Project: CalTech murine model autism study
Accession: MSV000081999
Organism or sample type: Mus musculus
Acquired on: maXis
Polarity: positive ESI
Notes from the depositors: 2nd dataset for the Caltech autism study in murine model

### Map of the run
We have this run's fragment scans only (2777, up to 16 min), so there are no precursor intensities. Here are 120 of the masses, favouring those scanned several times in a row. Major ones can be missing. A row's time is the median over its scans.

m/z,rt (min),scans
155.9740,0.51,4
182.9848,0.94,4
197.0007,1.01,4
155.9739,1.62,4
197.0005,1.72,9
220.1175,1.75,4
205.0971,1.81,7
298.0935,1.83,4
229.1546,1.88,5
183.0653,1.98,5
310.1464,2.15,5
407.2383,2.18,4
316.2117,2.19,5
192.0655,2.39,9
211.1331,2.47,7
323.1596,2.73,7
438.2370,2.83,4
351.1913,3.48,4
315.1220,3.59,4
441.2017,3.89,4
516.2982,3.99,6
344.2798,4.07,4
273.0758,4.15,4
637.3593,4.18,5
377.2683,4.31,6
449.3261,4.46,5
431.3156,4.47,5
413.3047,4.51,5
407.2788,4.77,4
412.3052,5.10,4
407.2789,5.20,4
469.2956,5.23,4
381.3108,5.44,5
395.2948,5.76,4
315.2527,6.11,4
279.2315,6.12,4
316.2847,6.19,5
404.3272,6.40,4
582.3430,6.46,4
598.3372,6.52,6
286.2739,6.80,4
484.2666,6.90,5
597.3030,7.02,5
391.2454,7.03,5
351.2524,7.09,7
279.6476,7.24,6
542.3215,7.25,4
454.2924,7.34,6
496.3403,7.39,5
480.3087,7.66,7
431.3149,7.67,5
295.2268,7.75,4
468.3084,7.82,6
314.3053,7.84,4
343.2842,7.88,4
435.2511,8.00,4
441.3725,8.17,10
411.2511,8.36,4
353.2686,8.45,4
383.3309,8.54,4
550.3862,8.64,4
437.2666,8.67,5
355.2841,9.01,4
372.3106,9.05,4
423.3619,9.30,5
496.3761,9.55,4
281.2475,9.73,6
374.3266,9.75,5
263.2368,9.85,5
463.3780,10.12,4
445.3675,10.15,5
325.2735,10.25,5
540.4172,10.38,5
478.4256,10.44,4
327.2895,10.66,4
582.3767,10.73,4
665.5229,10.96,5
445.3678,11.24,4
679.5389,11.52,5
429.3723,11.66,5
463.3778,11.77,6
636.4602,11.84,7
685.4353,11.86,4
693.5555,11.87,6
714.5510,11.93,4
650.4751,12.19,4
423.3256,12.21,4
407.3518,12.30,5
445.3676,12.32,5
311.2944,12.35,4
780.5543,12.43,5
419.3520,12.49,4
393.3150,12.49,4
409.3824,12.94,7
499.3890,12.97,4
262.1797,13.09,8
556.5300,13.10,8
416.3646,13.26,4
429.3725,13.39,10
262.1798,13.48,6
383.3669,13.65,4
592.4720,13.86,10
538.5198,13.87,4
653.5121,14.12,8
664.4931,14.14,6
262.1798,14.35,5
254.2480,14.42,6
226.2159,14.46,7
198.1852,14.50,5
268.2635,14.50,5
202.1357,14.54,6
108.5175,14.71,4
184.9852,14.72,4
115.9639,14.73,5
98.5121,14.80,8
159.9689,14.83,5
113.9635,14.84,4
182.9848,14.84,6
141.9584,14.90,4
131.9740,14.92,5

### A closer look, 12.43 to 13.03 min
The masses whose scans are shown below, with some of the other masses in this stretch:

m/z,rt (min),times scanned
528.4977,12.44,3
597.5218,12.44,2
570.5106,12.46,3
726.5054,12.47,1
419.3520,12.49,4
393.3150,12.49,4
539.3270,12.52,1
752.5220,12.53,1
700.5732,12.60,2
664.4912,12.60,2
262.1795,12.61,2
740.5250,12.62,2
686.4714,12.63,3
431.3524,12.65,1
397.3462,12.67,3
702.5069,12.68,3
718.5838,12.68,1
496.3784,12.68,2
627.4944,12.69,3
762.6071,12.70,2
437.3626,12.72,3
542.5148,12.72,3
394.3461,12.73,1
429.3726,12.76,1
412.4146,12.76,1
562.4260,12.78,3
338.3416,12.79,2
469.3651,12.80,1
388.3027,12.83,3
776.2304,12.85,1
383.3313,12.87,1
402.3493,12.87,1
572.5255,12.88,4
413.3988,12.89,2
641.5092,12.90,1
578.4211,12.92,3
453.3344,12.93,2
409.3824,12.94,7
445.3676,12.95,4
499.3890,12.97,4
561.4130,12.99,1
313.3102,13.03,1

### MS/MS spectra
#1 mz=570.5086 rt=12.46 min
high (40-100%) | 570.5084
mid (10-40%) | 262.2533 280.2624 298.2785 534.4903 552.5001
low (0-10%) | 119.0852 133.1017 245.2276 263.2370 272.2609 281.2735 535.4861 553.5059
C34H68NO5+; most likely C34H67NO5 as [M+H]+. No structure assigned.
Peak assignments: 119.0852: C9H11+; 133.1017: C10H13+; 262.2533: C18H32N+; 263.2370: C18H31O+; 280.2624: C18H34NO+; 552.5001: C34H66NO4+; 570.5084: precursor

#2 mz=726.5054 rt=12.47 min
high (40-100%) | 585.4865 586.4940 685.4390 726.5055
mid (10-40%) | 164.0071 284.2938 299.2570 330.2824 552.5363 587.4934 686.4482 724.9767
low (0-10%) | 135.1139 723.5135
Lipid: PE 35:4 (C40H72NO8P, [M+H]+). Only the total of carbons and double bonds is known.
Peak assignments: 284.2938: C18H38NO+; 299.2570: C18H35O3+; 552.5363: C35H70NO3+; 585.4865: C38H65O4+; 586.4940: C34H69NO4P+; 726.5055: precursor

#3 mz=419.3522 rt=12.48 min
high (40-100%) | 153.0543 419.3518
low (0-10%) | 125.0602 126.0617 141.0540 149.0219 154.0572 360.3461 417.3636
C27H47O3+; most likely C27H46O3 as [M+H]+. No structure assigned.
Peak assignments: 125.0602: C7H9O2+; 141.0540: C7H9O3+; 153.0543: C8H9O3+; 419.3518: precursor
Possible structures for C27H46O3 [M+H]+ (probability): CCCCCCCCCCCCCCCCCCCCC1=CC(=O)C=C(OC)C1=O (in silico) 0.08; COc1c(O)cc(O)cc1CCC(C)CCCC(C)CCCC(C)CCC=C(C)C 0.04; other 0.88

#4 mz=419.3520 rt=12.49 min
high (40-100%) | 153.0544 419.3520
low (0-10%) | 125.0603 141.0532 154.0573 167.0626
C27H47O3+; most likely C27H46O3 as [M+H]+. No structure assigned.
Peak assignments: 125.0603: C7H9O2+; 153.0544: C8H9O3+; 419.3520: precursor
Possible structures for C27H46O3 [M+H]+ (probability): CCCCCCCCCCCCCCCCCCCCC1=CC(=O)C=C(OC)C1=O (in silico) 0.08; COc1c(O)cc(O)cc1CCC(C)CCCC(C)CCCC(C)CCC=C(C)C 0.04; other 0.88

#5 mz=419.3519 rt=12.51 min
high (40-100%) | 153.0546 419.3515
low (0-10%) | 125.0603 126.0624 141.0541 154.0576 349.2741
C27H47O3+; most likely C27H46O3 as [M+H]+. No structure assigned.
Peak assignments: 125.0603: C7H9O2+; 141.0541: C7H9O3+; 153.0546: C8H9O3+; 419.3515: precursor
Possible structures for C27H46O3 [M+H]+ (probability): CCCCCCCCCCCCCCCCCCCCC1=CC(=O)C=C(OC)C1=O (in silico) 0.08; COc1c(O)cc(O)cc1CCC(C)CCCC(C)CCCC(C)CCC=C(C)C 0.04; other 0.88

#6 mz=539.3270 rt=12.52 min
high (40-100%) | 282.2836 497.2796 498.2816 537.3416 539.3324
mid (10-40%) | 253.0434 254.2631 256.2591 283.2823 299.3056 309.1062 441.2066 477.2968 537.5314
Mass differences fit C3H6 to 497.2796. No formula scored well. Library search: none.

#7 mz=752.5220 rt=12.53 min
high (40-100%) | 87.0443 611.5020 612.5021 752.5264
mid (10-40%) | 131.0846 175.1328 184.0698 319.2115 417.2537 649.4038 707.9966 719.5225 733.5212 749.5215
The ion is C42H75NO8P+. Likely class: Glycerophospholipids.
Peak assignments: 87.0443: C4H7O2+; 131.0846: C10H11+; 175.1328: C9H19O3+; 417.2537: C25H38O3P+; 611.5020: C40H67O4+; 752.5264: precursor

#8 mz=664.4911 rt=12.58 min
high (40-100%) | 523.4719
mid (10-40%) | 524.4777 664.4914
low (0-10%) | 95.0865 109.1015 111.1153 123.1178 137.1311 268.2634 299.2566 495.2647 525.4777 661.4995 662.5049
Fragments are those of a phosphatidylethanolamine. Mass fits PE 30:0, C35H70NO8P, as [M+H]+. Only the total of carbons and double bonds is known.
Peak assignments: 268.2634: C17H34NO+; 523.4719: C33H63O4+; 664.4914: precursor

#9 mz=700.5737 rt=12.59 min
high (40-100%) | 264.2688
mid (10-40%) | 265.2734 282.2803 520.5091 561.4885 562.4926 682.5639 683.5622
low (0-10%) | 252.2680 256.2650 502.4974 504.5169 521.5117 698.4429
Fragments are those of a hexosylceramide. Mass fits HexCer 18:1;O2/16:0, C40H77NO8, as [M+H]+.
Peak assignments: 252.2680: C17H34N+; 264.2688: C18H34N+; 502.4974: C34H64NO+; 520.5091: C34H66NO2+; 682.5639: C40H76NO7+

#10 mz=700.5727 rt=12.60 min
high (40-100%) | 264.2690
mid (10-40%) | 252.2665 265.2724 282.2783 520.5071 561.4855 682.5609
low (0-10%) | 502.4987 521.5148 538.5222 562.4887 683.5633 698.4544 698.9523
Lipid: HexCer 18:1;O2/16:0 (C40H77NO8, [M+H]+).
Peak assignments: 264.2690: C18H34N+; 282.2783: C18H36NO+; 502.4987: C34H64NO+; 520.5071: C34H66NO2+; 682.5609: C40H76NO7+

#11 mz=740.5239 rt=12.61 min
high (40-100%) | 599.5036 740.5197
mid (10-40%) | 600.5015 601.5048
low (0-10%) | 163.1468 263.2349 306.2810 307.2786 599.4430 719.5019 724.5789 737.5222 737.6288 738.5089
[M+H]+ of PE 36:4, C41H74NO8P (rule-based lipid annotation). Only the total of carbons and double bonds is known.
Peak assignments: 599.4430: C34H64O6P+; 599.5036: C39H67O4+; 740.5197: precursor

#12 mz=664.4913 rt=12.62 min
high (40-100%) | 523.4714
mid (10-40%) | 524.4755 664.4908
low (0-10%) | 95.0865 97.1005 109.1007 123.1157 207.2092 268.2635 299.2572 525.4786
Level 3: PE 30:0 | C35H70NO8P | [M+H]+.
Peak assignments: 268.2635: C17H34NO+; 523.4714: C33H63O4+; 664.4908: precursor

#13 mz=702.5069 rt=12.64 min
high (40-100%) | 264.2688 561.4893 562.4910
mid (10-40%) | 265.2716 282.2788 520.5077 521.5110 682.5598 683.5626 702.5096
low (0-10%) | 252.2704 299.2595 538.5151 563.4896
[M+H]+ of PE 33:2, C38H72NO8P (rule-based lipid annotation). Sum composition; the individual chains are not resolved.
Peak assignments: 264.2688: C18H34N+; 282.2788: C18H36NO+; 520.5077: C34H66NO2+; 561.4893: C36H65O4+; 702.5096: precursor

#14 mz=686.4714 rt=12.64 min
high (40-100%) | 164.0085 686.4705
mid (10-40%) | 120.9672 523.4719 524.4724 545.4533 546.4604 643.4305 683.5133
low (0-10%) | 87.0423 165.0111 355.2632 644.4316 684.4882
Elutes with scan 8, and the two masses fit one molecule, C35H70NO8P, as [M+H]+ there and [M+Na]+ here. That would make the ion C35H70NNaO8P+.
Peak assignments: 164.0085: C2H8NNaO4P+; 355.2632: C24H35O2+; 523.4719: C33H63O4+; 545.4533: C33H62NaO4+; 643.4305: C33H65NaO8P+; 686.4705: precursor

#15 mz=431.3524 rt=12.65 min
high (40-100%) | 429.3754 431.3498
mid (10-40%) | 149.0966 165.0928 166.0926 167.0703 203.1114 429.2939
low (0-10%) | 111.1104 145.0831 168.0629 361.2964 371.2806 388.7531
Tentative composition C28H47O3+. A better scan would help confirm this.

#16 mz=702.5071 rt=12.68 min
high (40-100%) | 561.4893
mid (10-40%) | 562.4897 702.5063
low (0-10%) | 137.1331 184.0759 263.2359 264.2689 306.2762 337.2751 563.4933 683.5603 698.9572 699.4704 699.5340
Level 3: PE 33:2 | C38H72NO8P | [M+H]+. Sum composition; the individual chains are not resolved.
Peak assignments: 561.4893: C36H65O4+; 702.5063: precursor

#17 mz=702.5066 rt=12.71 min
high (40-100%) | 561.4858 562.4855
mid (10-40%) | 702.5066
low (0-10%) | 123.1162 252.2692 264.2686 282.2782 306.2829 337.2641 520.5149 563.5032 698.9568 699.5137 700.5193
Lipid: PE 33:2 (C38H72NO8P, [M+H]+).
Peak assignments: 123.1162: C9H15+; 252.2692: C17H34N+; 264.2686: C18H34N+; 282.2782: C18H36NO+; 561.4858: C36H65O4+; 563.5032: C36H67O4+; 702.5066: precursor

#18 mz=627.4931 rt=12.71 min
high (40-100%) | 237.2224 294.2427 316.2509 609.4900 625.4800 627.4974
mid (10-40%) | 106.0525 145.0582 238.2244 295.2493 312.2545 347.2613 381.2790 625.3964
Tentative composition C35H67N2O7+.

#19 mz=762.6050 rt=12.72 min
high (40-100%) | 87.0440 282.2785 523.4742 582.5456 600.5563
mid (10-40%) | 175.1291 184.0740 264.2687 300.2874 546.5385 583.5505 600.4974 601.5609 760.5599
Small ions: 87.0440 C4H7O2+. No formula scored well. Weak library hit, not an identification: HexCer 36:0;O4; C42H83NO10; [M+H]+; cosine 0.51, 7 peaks.

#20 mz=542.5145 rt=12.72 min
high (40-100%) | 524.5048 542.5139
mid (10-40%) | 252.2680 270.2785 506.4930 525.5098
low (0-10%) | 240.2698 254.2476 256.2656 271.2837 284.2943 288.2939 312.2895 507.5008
C33H68NO4+; most likely C33H67NO4 as [M+H]+. No structure assigned.
Peak assignments: 252.2680: C17H34N+; 254.2476: C16H32NO+; 270.2785: C17H36NO+; 284.2943: C18H38NO+; 312.2895: C19H38NO2+; 506.4930: C33H64NO2+; 524.5048: C33H66NO3+; 542.5139: precursor

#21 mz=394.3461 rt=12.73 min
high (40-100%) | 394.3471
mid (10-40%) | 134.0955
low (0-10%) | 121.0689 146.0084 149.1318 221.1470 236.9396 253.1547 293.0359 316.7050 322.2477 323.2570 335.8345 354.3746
[M+H]+ of C28H43N, probably DODPA, CC(C)(C)CC(C)(C)c1ccc(Nc2ccc(C(C)(C)CC(C)(C)C)cc2)cc1.

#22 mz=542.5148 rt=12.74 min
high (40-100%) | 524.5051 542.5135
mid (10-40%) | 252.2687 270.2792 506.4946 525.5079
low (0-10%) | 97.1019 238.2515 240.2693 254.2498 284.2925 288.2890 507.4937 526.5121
C33H68NO4+; most likely C33H67NO4 as [M+H]+. No structure assigned.
Peak assignments: 97.1019: C7H13+; 240.2693: C16H34N+; 252.2687: C17H34N+; 270.2792: C17H36NO+; 288.2890: C17H38NO2+; 506.4946: C33H64NO2+; 524.5051: C33H66NO3+; 542.5135: precursor

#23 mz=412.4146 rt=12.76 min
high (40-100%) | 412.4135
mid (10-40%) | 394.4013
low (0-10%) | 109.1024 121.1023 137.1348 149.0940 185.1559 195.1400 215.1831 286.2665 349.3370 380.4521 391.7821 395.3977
Tentative composition C26H54NO2+.

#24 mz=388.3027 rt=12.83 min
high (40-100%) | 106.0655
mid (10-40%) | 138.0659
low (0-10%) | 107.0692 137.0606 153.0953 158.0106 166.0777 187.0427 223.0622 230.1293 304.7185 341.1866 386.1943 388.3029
Small ions: 138.0659 C6H8N3O+, 106.0655 C7H8N+. No formula scored well. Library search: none.

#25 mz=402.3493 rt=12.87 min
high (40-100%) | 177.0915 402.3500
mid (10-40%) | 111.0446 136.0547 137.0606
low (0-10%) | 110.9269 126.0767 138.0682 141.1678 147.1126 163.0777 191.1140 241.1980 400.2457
Small ions: 147.1126 C6H15N2O2+, 111.0446 C6H7O2+. No formula scored well. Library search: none.

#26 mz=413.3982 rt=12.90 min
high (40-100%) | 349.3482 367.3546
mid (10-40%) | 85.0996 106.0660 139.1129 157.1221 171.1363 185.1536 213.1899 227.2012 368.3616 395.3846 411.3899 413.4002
Tentative composition C26H53O3+.

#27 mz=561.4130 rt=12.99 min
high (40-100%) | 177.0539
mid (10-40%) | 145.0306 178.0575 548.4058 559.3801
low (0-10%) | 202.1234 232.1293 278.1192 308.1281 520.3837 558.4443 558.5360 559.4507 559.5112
C34H57O6+; most likely C34H56O6 as [M+H]+. No structure assigned. A better scan would help confirm this.
Peak assignments: 177.0539: C10H9O3+; 548.4058: C33H56O6+•
Possible structures for C34H56O6 [M+H]+ (probability): COc1cc(C=CC(=O)OCCCCCCCCCCCCCCCCCCCCCCCC(=O)O)ccc1O (in silico) 0.12; other 0.88

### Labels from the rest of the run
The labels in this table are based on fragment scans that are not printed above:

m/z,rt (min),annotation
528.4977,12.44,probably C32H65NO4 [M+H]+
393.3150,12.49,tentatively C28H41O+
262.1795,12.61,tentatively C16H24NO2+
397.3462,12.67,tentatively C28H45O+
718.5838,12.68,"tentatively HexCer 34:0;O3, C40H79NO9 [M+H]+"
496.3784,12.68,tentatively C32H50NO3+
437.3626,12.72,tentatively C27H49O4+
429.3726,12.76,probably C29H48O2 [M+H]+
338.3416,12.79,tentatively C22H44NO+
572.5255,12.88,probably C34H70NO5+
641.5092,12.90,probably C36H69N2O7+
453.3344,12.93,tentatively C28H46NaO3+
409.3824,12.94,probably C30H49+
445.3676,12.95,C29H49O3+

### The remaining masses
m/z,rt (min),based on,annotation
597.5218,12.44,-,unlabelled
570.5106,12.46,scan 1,probably C34H67NO5 [M+H]+
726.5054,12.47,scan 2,"PE 35:4, C40H72NO8P [M+H]+"
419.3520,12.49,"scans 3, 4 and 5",probably C27H46O3 [M+H]+
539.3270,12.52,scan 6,unlabelled
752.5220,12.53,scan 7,C42H75NO8P+
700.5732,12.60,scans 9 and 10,"HexCer 18:1;O2/16:0, C40H77NO8 [M+H]+"
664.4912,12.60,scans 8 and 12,"PE 30:0, C35H70NO8P [M+H]+"
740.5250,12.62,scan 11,"PE 36:4, C41H74NO8P [M+H]+"
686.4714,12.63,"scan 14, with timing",probably [M+Na]+ of the molecule that gives 664.4912 (PE 30:0)
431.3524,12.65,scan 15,tentatively C28H47O3+
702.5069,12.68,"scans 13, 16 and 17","PE 33:2, C38H72NO8P [M+H]+"
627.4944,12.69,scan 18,tentatively C35H67N2O7+
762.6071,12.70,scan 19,unlabelled
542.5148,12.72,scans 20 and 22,probably C33H67NO4 [M+H]+
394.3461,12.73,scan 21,"likely DODPA, C28H43N [M+H]+, usually a lab contaminant"
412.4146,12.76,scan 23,tentatively C26H54NO2+
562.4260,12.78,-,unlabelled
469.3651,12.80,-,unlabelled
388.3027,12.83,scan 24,unlabelled
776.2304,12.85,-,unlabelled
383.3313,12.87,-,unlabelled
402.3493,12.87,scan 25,unlabelled
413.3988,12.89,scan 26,tentatively C26H53O3+
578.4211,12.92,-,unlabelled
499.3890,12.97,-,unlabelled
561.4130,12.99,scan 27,probably C34H56O6 [M+H]+
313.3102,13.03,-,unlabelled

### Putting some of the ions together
- At 12.60 min, 2 masses probably come from one molecule, PE 30:0 (C35H70NO8P): 664.4912 [M+H]+ and 686.4714 [M+Na]+.